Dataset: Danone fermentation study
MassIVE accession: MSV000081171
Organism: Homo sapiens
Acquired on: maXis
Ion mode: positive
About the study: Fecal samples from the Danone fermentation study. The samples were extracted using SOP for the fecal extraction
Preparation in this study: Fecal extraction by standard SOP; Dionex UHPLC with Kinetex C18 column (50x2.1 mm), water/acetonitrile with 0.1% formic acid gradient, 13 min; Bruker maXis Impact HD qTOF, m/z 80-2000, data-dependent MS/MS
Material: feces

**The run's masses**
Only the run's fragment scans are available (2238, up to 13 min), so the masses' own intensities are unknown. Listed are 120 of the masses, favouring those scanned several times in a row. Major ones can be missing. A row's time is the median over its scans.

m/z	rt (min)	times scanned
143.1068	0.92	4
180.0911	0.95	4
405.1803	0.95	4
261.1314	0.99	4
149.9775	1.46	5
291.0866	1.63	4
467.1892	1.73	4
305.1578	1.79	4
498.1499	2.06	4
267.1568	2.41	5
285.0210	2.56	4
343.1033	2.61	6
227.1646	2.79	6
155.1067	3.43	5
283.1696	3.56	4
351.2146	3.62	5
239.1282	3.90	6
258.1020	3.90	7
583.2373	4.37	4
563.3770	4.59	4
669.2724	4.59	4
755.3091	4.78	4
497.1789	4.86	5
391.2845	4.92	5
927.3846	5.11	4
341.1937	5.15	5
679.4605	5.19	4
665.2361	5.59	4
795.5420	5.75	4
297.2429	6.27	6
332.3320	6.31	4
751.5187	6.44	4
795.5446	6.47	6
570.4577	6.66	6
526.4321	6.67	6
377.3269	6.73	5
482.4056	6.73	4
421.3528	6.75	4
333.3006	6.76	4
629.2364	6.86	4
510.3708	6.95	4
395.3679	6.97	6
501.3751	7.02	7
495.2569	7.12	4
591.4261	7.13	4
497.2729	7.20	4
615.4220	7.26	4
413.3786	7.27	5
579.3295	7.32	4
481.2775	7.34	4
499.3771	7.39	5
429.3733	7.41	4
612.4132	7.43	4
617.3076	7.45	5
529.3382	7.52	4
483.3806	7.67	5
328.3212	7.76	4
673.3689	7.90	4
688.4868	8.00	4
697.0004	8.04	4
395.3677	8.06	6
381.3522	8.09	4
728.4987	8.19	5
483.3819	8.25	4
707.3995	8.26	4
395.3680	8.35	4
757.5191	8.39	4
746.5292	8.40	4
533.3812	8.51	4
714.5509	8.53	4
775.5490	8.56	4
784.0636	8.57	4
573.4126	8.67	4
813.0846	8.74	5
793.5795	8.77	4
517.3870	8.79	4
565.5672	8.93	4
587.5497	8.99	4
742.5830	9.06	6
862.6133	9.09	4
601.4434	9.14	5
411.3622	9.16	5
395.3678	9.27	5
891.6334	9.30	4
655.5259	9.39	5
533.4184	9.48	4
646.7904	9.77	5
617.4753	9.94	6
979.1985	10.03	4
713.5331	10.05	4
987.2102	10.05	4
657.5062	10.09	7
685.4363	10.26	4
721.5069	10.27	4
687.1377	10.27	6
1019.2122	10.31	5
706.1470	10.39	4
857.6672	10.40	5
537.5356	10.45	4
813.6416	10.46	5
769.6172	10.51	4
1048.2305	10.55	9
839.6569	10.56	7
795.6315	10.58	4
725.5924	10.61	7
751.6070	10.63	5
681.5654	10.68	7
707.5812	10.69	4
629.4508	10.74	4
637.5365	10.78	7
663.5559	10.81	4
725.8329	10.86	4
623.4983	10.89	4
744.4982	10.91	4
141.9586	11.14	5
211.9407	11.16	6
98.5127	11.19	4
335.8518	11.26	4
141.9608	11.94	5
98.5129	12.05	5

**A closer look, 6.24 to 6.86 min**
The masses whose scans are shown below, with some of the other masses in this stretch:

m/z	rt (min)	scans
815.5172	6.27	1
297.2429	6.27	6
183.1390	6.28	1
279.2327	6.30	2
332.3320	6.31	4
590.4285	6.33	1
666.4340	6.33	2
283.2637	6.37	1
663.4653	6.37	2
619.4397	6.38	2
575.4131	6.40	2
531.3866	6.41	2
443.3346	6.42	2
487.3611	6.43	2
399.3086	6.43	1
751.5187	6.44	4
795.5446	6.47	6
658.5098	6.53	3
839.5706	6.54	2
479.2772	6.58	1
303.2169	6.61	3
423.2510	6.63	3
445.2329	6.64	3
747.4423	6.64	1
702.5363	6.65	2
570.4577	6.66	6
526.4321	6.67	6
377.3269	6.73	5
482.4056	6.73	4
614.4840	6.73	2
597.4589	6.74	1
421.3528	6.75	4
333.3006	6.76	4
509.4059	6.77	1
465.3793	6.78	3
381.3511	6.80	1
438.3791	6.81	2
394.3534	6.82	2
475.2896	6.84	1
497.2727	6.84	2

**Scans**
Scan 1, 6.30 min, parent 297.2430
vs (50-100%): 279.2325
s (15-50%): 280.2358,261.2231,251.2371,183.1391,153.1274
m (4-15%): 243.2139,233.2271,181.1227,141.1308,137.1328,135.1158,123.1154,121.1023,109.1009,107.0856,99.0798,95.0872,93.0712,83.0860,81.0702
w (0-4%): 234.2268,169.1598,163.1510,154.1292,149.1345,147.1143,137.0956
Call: C18H33O3+; most likely C18H32O3 as [M+H]+. No structure assigned. (p = 0.84).
Peak assignments:
- m/z 81.0702 C6H9+
- m/z 83.0860 C6H11+
- m/z 99.0798 C6H11O+
- m/z 107.0856 C8H11+
- m/z 109.1009 C8H13+
- m/z 135.1158 C10H15+
- m/z 137.1328 C10H17+
- m/z 153.1274 C10H17O+
- m/z 181.1227 C11H17O2+
- m/z 233.2271 C17H29+
- m/z 251.2371 C17H31O+
- m/z 279.2325 C18H31O2+

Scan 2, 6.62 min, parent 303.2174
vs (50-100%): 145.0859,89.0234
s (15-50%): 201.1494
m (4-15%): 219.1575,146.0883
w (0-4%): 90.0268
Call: C16H31O5+; most likely C16H30O5 as [M+H]+. No structure assigned. (p = 0.99).
Peak assignments:
- m/z 89.0234 C3H5O3+
- m/z 145.0859 C7H13O3+
- m/z 201.1494 C11H21O3+
Chance of each structure for C16H30O5 [M+H]+:
- dibutyl 2-butoxybutanedioate, CCCCOC(=O)CC(OCCCC)C(=O)OCCCC: 50%
- bis(2-methylpropyl) 2-(2-methylpropoxy)butanedioate, CC(C)COC(=O)CC(OCC(C)C)C(=O)OCC(C)C: 15%
- other: 35%

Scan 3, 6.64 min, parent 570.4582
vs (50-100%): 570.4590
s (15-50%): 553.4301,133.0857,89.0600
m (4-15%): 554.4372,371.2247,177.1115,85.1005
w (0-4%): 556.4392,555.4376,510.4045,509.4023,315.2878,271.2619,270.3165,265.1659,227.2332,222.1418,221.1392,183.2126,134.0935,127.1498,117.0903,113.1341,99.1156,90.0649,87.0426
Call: C29H64NO9+; most likely C29H60O9 as [M+NH4]+. No structure assigned. (p = 0.97).
Peak assignments:
- m/z 85.1005 C6H13+
- m/z 89.0600 C4H9O2+
- m/z 133.0857 C6H13O3+
- m/z 177.1115 C8H17O4+
- m/z 221.1392 C10H21O5+
- m/z 270.3165 C18H40N+
- m/z 271.2619 C17H35O2+
- m/z 553.4301 C29H61O9+
- m/z 570.4590 C29H64NO9+ (precursor)
Chance of each structure for C29H60O9 [M+NH4]+:
- CCCCCCCCCCCCCOCCOCCOCCOCCOCCOCCOCCOCCO: 33%
- CC(C)CCCCCCCCCCOCCOCCOCCOCCOCCOCCOCCOCCO: 7%
- other: 60%

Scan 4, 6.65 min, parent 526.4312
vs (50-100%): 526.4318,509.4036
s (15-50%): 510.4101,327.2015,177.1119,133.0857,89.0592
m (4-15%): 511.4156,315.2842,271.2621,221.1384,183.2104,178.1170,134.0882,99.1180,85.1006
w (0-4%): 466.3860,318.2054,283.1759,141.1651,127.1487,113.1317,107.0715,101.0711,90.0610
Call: C27H60NO8+; most likely C27H56O8 as [M+NH4]+. No structure assigned. (p = 0.92). Likely class: Organooxygen compounds.
Peak assignments:
- m/z 85.1006 C6H13+
- m/z 183.2104 C13H27+
- m/z 271.2621 C17H35O2+
- m/z 327.2015 C14H31O8+
- m/z 509.4036 C27H57O8+
- m/z 526.4318 C27H60NO8+ (precursor)
Chance of each structure for C27H56O8 [M+NH4]+:
- CCCCCCCCCCCCCOCCOCCOCCOCCOCCOCCOCCO: 23%
- CC(C)CCCCCCCCCCOCCOCCOCCOCCOCCOCCOCCO: 16%
- other: 61%

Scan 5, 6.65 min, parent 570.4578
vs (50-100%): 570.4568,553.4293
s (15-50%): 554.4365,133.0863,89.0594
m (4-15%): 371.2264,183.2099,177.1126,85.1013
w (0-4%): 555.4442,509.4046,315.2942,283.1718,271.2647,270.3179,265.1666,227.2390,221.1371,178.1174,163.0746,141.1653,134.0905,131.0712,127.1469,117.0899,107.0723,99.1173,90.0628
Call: C29H64NO9+; most likely C29H60O9 as [M+NH4]+. No structure assigned. (p = 0.96).
Peak assignments:
- m/z 85.1013 C6H13+
- m/z 89.0594 C4H9O2+
- m/z 99.1173 C7H15+
- m/z 133.0863 C6H13O3+
- m/z 177.1126 C8H17O4+
- m/z 183.2099 C13H27+
- m/z 221.1371 C10H21O5+
- m/z 371.2264 C16H35O9+
- m/z 553.4293 C29H61O9+
- m/z 570.4568 C29H64NO9+ (precursor)
Chance of each structure for C29H60O9 [M+NH4]+:
- CCCCCCCCCCCCCOCCOCCOCCOCCOCCOCCOCCOCCO: 33%
- CC(C)CCCCCCCCCCOCCOCCOCCOCCOCCOCCOCCOCCO: 7%
- other: 60%

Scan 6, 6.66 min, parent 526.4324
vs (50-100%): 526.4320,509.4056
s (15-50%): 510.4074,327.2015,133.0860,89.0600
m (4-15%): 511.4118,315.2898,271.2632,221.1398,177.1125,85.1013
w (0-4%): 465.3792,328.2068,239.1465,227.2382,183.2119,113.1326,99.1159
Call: C27H60NO8+; most likely C27H56O8 as [M+NH4]+. No structure assigned. (p = 0.92).
Peak assignments:
- m/z 85.1013 C6H13+
- m/z 271.2632 C17H35O2+
- m/z 327.2015 C14H31O8+
- m/z 509.4056 C27H57O8+
- m/z 526.4320 C27H60NO8+ (precursor)
Chance of each structure for C27H56O8 [M+NH4]+:
- CCCCCCCCCCCCCOCCOCCOCCOCCOCCOCCOCCO: 23%
- CC(C)CCCCCCCCCCOCCOCCOCCOCCOCCOCCOCCO: 16%
- other: 61%

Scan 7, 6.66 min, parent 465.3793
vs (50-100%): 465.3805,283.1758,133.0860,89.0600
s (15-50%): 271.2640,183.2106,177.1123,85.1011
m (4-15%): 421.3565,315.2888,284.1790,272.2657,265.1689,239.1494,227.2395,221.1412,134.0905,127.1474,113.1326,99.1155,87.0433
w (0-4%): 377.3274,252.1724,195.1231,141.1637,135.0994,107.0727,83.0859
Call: C25H53O7+; most likely C25H52O7 as [M+H]+. No structure assigned. (p = 0.98).
Peak assignments:
- m/z 83.0859 C6H11+
- m/z 85.1011 C6H13+
- m/z 87.0433 C4H7O2+
- m/z 113.1326 C8H17+
- m/z 127.1474 C9H19+
- m/z 141.1637 C10H21+
- m/z 183.2106 C13H27+
- m/z 195.1231 C8H19O5+
- m/z 239.1494 C10H23O6+
- m/z 271.2640 C17H35O2+
- m/z 283.1758 C12H27O7+
- m/z 315.2888 C19H39O3+
- m/z 377.3274 C21H45O5+
- m/z 465.3805 C25H53O7+ (precursor)
Chance of each structure for C25H52O7 [M+H]+:
- CCCCCCCCCCCCCOCCOCCOCCOCCOCCOCCO: 34%
- CC(C)CCCCCCCCCCOCCOCCOCCOCCOCCOCCO: 13%
- other: 53%

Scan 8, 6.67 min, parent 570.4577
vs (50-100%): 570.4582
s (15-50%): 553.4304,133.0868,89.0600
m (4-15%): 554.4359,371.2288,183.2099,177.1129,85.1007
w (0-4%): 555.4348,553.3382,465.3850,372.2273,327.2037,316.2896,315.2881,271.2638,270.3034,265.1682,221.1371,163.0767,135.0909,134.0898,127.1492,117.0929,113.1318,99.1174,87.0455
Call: C29H64NO9+; most likely C29H60O9 as [M+NH4]+. No structure assigned. (p = 0.96). Likely class: Organooxygen compounds.
Peak assignments:
- m/z 85.1007 C6H13+
- m/z 89.0600 C4H9O2+
- m/z 113.1318 C8H17+
- m/z 177.1129 C8H17O4+
- m/z 183.2099 C13H27+
- m/z 221.1371 C10H21O5+
- m/z 271.2638 C17H35O2+
- m/z 371.2288 C16H35O9+
- m/z 553.4304 C29H61O9+
- m/z 570.4582 C29H64NO9+ (precursor)
Chance of each structure for C29H60O9 [M+NH4]+:
- CCCCCCCCCCCCCOCCOCCOCCOCCOCCOCCOCCOCCO: 33%
- CC(C)CCCCCCCCCCOCCOCCOCCOCCOCCOCCOCCOCCO: 7%
- other: 60%

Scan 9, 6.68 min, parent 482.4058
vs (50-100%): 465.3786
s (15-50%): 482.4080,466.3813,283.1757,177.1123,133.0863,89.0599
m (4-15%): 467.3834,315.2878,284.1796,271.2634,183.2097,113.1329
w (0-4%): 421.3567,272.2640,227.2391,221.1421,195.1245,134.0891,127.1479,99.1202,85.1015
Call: Elutes with scan 7, and together they fit one molecule, C25H52O7, as [M+H]+ there and [M+NH4]+ here. The ion is then C25H56NO7+.
Peak assignments:
- m/z 113.1329 C8H17+
- m/z 183.2097 C13H27+
- m/z 283.1757 C12H27O7+
- m/z 465.3786 C25H53O7+
- m/z 482.4080 C25H56NO7+ (precursor)
Chance of each structure for C25H52O7 [M+NH4]+:
- CCCCCCCCCCCCCOCCOCCOCCOCCOCCOCCO: 33%
- CC(C)CCCCCCCCCCOCCOCCOCCOCCOCCOCCO: 15%
- other: 52%

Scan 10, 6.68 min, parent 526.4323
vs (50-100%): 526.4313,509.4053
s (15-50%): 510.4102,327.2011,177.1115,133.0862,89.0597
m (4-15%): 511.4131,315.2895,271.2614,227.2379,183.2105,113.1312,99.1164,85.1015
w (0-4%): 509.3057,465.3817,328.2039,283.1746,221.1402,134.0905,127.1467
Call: C27H60NO8+; most likely C27H56O8 as [M+NH4]+. No structure assigned. (p = 0.92).
Peak assignments:
- m/z 85.1015 C6H13+
- m/z 99.1164 C7H15+
- m/z 183.2105 C13H27+
- m/z 227.2379 C15H31O+
- m/z 271.2614 C17H35O2+
- m/z 327.2011 C14H31O8+
- m/z 509.4053 C27H57O8+
- m/z 526.4313 C27H60NO8+ (precursor)
Chance of each structure for C27H56O8 [M+NH4]+:
- CCCCCCCCCCCCCOCCOCCOCCOCCOCCOCCOCCO: 23%
- CC(C)CCCCCCCCCCOCCOCCOCCOCCOCCOCCOCCO: 16%
- other: 61%

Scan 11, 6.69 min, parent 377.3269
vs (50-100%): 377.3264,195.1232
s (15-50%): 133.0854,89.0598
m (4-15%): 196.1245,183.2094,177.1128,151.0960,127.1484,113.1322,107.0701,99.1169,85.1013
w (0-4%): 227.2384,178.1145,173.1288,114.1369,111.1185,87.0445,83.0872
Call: C21H45O5+; most likely C21H44O5 as [M+H]+. No structure assigned. (p = 0.98).
Peak assignments:
- m/z 85.1013 C6H13+
- m/z 99.1169 C7H15+
- m/z 107.0701 C4H11O3+
- m/z 113.1322 C8H17+
- m/z 127.1484 C9H19+
- m/z 151.0960 C6H15O4+
- m/z 195.1232 C8H19O5+
- m/z 377.3264 C21H45O5+ (precursor)
Chance of each structure for C21H44O5 [M+H]+:
- 2-[2-[2-(2-tridecoxyethoxy)ethoxy]ethoxy]ethanol, CCCCCCCCCCCCCOCCOCCOCCOCCO: 43%
- 2-[2-[2-[2-(11-methyldodecoxy)ethoxy]ethoxy]ethoxy]ethanol, CC(C)CCCCCCCCCCOCCOCCOCCOCCO: 5%
- other: 52%

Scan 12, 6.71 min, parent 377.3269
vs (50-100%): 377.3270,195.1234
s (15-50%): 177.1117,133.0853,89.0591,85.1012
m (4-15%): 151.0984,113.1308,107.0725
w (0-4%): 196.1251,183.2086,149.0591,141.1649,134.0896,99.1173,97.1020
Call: C21H45O5+; most likely C21H44O5 as [M+H]+. No structure assigned. (p = 0.98).
Peak assignments:
- m/z 85.1012 C6H13+
- m/z 195.1234 C8H19O5+
- m/z 377.3270 C21H45O5+ (precursor)
Chance of each structure for C21H44O5 [M+H]+:
- 2-[2-[2-(2-tridecoxyethoxy)ethoxy]ethoxy]ethanol, CCCCCCCCCCCCCOCCOCCOCCOCCO: 43%
- 2-[2-[2-[2-(11-methyldodecoxy)ethoxy]ethoxy]ethoxy]ethanol, CC(C)CCCCCCCCCCOCCOCCOCCOCCO: 5%
- other: 52%

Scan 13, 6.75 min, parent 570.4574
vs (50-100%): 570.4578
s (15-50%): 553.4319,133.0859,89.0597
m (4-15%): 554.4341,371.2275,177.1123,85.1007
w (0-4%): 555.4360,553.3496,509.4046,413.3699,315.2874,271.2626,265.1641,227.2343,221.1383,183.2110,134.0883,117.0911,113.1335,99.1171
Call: C29H64NO9+; most likely C29H60O9 as [M+NH4]+. No structure assigned. (p = 0.97).
Peak assignments:
- m/z 85.1007 C6H13+
- m/z 89.0597 C4H9O2+
- m/z 133.0859 C6H13O3+
- m/z 177.1123 C8H17O4+
- m/z 183.2110 C13H27+
- m/z 221.1383 C10H21O5+
- m/z 265.1641 C12H25O6+
- m/z 271.2626 C17H35O2+
- m/z 371.2275 C16H35O9+
- m/z 553.4319 C29H61O9+
- m/z 570.4578 C29H64NO9+ (precursor)
Chance of each structure for C29H60O9 [M+NH4]+:
- CCCCCCCCCCCCCOCCOCCOCCOCCOCCOCCOCCOCCO: 33%
- CC(C)CCCCCCCCCCOCCOCCOCCOCCOCCOCCOCCOCCO: 7%
- other: 60%

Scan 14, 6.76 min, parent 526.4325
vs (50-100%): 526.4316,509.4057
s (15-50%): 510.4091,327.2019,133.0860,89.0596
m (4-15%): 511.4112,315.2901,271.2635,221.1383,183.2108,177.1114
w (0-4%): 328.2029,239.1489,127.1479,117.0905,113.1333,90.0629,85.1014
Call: C27H60NO8+; most likely C27H56O8 as [M+NH4]+. No structure assigned. (p = 0.92).
Peak assignments:
- m/z 183.2108 C13H27+
- m/z 271.2635 C17H35O2+
- m/z 327.2019 C14H31O8+
- m/z 509.4057 C27H57O8+
- m/z 526.4316 C27H60NO8+ (precursor)
Chance of each structure for C27H56O8 [M+NH4]+:
- CCCCCCCCCCCCCOCCOCCOCCOCCOCCOCCOCCO: 23%
- CC(C)CCCCCCCCCCOCCOCCOCCOCCOCCOCCOCCO: 16%
- other: 61%

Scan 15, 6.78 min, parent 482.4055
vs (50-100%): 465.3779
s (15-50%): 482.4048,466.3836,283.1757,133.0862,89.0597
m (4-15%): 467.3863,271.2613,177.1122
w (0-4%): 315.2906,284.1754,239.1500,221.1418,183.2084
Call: Appears at about the same time as scan 7, and together they fit one molecule, C25H52O7, as [M+H]+ there and [M+NH4]+ here. The ion is then C25H56NO7+.
Peak assignments:
- m/z 283.1757 C12H27O7+
- m/z 465.3779 C25H53O7+
- m/z 482.4048 C25H56NO7+ (precursor)
Chance of each structure for C25H52O7 [M+NH4]+:
- CCCCCCCCCCCCCOCCOCCOCCOCCOCCOCCO: 33%
- CC(C)CCCCCCCCCCOCCOCCOCCOCCOCCOCCO: 15%
- other: 52%

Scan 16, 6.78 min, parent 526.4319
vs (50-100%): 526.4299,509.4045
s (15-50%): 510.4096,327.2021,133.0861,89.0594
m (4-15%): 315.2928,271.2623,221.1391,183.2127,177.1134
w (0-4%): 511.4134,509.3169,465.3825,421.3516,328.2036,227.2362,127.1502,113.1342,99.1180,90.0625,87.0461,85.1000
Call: C27H60NO8+; most likely C27H56O8 as [M+NH4]+. No structure assigned. (p = 0.92).
Peak assignments:
- m/z 271.2623 C17H35O2+
- m/z 327.2021 C14H31O8+
- m/z 509.4045 C27H57O8+
- m/z 526.4299 C27H60NO8+ (precursor)
Chance of each structure for C27H56O8 [M+NH4]+:
- CCCCCCCCCCCCCOCCOCCOCCOCCOCCOCCOCCO: 23%
- CC(C)CCCCCCCCCCOCCOCCOCCOCCOCCOCCOCCO: 16%
- other: 61%

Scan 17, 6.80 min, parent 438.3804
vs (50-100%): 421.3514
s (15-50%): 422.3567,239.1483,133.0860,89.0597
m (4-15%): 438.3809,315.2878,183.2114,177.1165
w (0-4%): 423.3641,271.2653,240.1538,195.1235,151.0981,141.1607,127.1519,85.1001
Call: C23H52NO6+; most likely C23H48O6 as [M+NH4]+. No structure assigned. (p = 0.97).
Peak assignments:
- m/z 183.2114 C13H27+
- m/z 239.1483 C10H23O6+
- m/z 421.3514 C23H49O6+
- m/z 438.3809 C23H52NO6+ (precursor)
Chance of each structure for C23H48O6 [M+NH4]+:
- 2-[2-[2-[2-(2-tridecoxyethoxy)ethoxy]ethoxy]ethoxy]ethanol, CCCCCCCCCCCCCOCCOCCOCCOCCOCCO: 37%
- CCCCCCCCCCC(C)COCCOCCOCCOCCOCCO (in silico): 3%
- other: 60%

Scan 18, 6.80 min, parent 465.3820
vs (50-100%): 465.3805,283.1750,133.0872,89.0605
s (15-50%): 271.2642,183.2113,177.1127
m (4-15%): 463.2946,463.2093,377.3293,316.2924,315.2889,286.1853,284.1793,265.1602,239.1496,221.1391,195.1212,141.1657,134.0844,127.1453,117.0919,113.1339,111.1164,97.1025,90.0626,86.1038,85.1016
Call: C25H53O7+; most likely C25H52O7 as [M+H]+. No structure assigned. (p = 0.97).
Peak assignments:
- m/z 85.1016 C6H13+
- m/z 111.1164 C8H15+
- m/z 183.2113 C13H27+
- m/z 239.1496 C10H23O6+
- m/z 271.2642 C17H35O2+
- m/z 283.1750 C12H27O7+
- m/z 315.2889 C19H39O3+
- m/z 465.3805 C25H53O7+ (precursor)
Chance of each structure for C25H52O7 [M+H]+:
- CCCCCCCCCCCCCOCCOCCOCCOCCOCCOCCO: 34%
- CC(C)CCCCCCCCCCOCCOCCOCCOCCOCCOCCO: 13%
- other: 53%

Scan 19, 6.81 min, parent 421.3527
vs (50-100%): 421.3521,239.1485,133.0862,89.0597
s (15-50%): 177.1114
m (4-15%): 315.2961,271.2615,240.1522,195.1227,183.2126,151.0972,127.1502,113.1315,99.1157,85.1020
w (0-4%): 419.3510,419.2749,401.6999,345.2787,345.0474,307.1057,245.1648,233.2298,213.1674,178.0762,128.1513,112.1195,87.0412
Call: Appears at about the same time as scan 17, and together they fit one molecule, C23H48O6, as [M+NH4]+ there and [M+H]+ here. That would make the ion C23H49O6+.
Peak assignments:
- m/z 85.1020 C6H13+
- m/z 99.1157 C7H15+
- m/z 113.1315 C8H17+
- m/z 151.0972 C6H15O4+
- m/z 195.1227 C8H19O5+
- m/z 239.1485 C10H23O6+
- m/z 421.3521 C23H49O6+ (precursor)

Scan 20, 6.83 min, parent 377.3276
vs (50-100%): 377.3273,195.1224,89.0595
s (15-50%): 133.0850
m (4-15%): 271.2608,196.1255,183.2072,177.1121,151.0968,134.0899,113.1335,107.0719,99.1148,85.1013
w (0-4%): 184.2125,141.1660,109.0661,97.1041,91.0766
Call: C21H45O5+; most likely C21H44O5 as [M+H]+. No structure assigned. (p = 0.97).
Peak assignments:
- m/z 85.1013 C6H13+
- m/z 151.0968 C6H15O4+
- m/z 195.1224 C8H19O5+
- m/z 377.3273 C21H45O5+ (precursor)
Chance of each structure for C21H44O5 [M+H]+:
- 2-[2-[2-(2-tridecoxyethoxy)ethoxy]ethoxy]ethanol, CCCCCCCCCCCCCOCCOCCOCCOCCO: 43%
- 2-[2-[2-[2-(11-methyldodecoxy)ethoxy]ethoxy]ethoxy]ethanol, CC(C)CCCCCCCCCCOCCOCCOCCOCCO: 5%
- other: 52%

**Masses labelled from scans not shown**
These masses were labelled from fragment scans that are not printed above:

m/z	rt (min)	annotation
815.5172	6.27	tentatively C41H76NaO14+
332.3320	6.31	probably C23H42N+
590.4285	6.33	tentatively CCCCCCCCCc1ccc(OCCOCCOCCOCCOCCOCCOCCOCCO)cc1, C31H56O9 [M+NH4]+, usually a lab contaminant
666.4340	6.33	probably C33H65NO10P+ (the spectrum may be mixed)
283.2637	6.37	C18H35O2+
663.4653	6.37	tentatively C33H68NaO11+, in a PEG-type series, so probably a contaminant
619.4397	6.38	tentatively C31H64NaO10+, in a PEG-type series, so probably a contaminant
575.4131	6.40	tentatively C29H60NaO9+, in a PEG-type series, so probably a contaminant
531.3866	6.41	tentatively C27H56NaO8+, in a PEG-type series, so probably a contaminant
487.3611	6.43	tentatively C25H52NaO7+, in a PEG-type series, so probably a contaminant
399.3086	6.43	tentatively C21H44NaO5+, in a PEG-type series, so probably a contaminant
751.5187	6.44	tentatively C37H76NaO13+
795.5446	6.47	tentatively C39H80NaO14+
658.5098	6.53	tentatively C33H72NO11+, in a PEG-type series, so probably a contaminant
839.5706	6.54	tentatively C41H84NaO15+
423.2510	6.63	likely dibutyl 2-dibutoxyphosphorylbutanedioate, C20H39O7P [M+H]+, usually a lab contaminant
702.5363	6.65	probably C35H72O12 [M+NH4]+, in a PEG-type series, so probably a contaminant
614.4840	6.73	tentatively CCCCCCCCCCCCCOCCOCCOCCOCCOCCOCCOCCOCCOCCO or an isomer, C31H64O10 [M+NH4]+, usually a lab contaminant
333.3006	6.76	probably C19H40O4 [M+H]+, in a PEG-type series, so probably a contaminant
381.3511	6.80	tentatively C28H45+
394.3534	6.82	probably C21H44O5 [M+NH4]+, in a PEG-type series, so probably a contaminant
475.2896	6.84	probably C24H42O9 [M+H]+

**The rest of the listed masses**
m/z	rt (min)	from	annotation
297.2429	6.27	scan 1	probably C18H32O3 [M+H]+
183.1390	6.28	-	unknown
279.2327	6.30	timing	probably [M+H-H2O]+ of the molecule that gives 297.2429 (C18H32O3)
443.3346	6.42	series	likely a PEG-type polymer or detergent, one of a series with steps of C2H4O
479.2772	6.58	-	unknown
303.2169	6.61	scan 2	probably C16H30O5 [M+H]+
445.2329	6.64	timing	probably [M+Na]+ of the molecule that gives 423.2510 (likely dibutyl 2-dibutoxyphosphorylbutanedioate), usually a lab contaminant
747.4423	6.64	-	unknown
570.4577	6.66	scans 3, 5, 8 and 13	probably C29H60O9 [M+NH4]+, in a PEG-type series, so probably a contaminant
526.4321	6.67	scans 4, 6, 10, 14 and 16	probably C27H56O8 [M+NH4]+, in a PEG-type series, so probably a contaminant
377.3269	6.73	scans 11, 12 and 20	probably C21H44O5 [M+H]+, in a PEG-type series, so probably a contaminant
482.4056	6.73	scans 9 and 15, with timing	probably [M+NH4]+ of the molecule that gives 465.3793 (C25H52O7), in a PEG-type series, so probably a contaminant
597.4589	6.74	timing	probably [M+H]+ of the molecule that gives 614.4840 (tentatively CCCCCCCCCCCCCOCCOCCOCCOCCOCCOCCOCCOCCOCCO or an isomer), usually a lab contaminant
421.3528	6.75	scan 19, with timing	probably [M+H]+ of the molecule that gives 438.3791 (C23H48O6), in a PEG-type series, so probably a contaminant
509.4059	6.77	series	likely a PEG-type polymer or detergent, one of a series with steps of C2H4O
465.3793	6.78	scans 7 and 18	probably C25H52O7 [M+H]+, in a PEG-type series, so probably a contaminant
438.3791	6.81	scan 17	probably C23H48O6 [M+NH4]+, in a PEG-type series, so probably a contaminant
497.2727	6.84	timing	probably [M+Na]+ of the molecule that gives 475.2896 (C24H42O9)

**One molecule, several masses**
- At 6.27 min, 2 masses probably come from one molecule, C18H32O3: 297.2429 [M+H]+ and 279.2327 [M+H-H2O]+.
- At 6.63 min, 2 masses probably come from one molecule, likely dibutyl 2-dibutoxyphosphorylbutanedioate (C20H39O7P), usually a lab contaminant: 423.2510 [M+H]+ and 445.2329 [M+Na]+.
- At 6.73 min, 2 masses probably come from one molecule, tentatively CCCCCCCCCCCCCOCCOCCOCCOCCOCCOCCOCCOCCOCCO or an isomer (C31H64O10), usually a lab contaminant: 614.4840 [M+NH4]+ and 597.4589 [M+H]+.
- At 6.78 min, 2 masses probably come from one molecule, C25H52O7, in a PEG-type series, so probably a contaminant: 465.3793 [M+H]+ and 482.4056 [M+NH4]+.
- At 6.81 min, 2 masses probably come from one molecule, C23H48O6, in a PEG-type series, so probably a contaminant: 438.3791 [M+NH4]+ and 421.3528 [M+H]+.
- At 6.84 min, 2 masses probably come from one molecule, C24H42O9: 475.2896 [M+H]+ and 497.2727 [M+Na]+.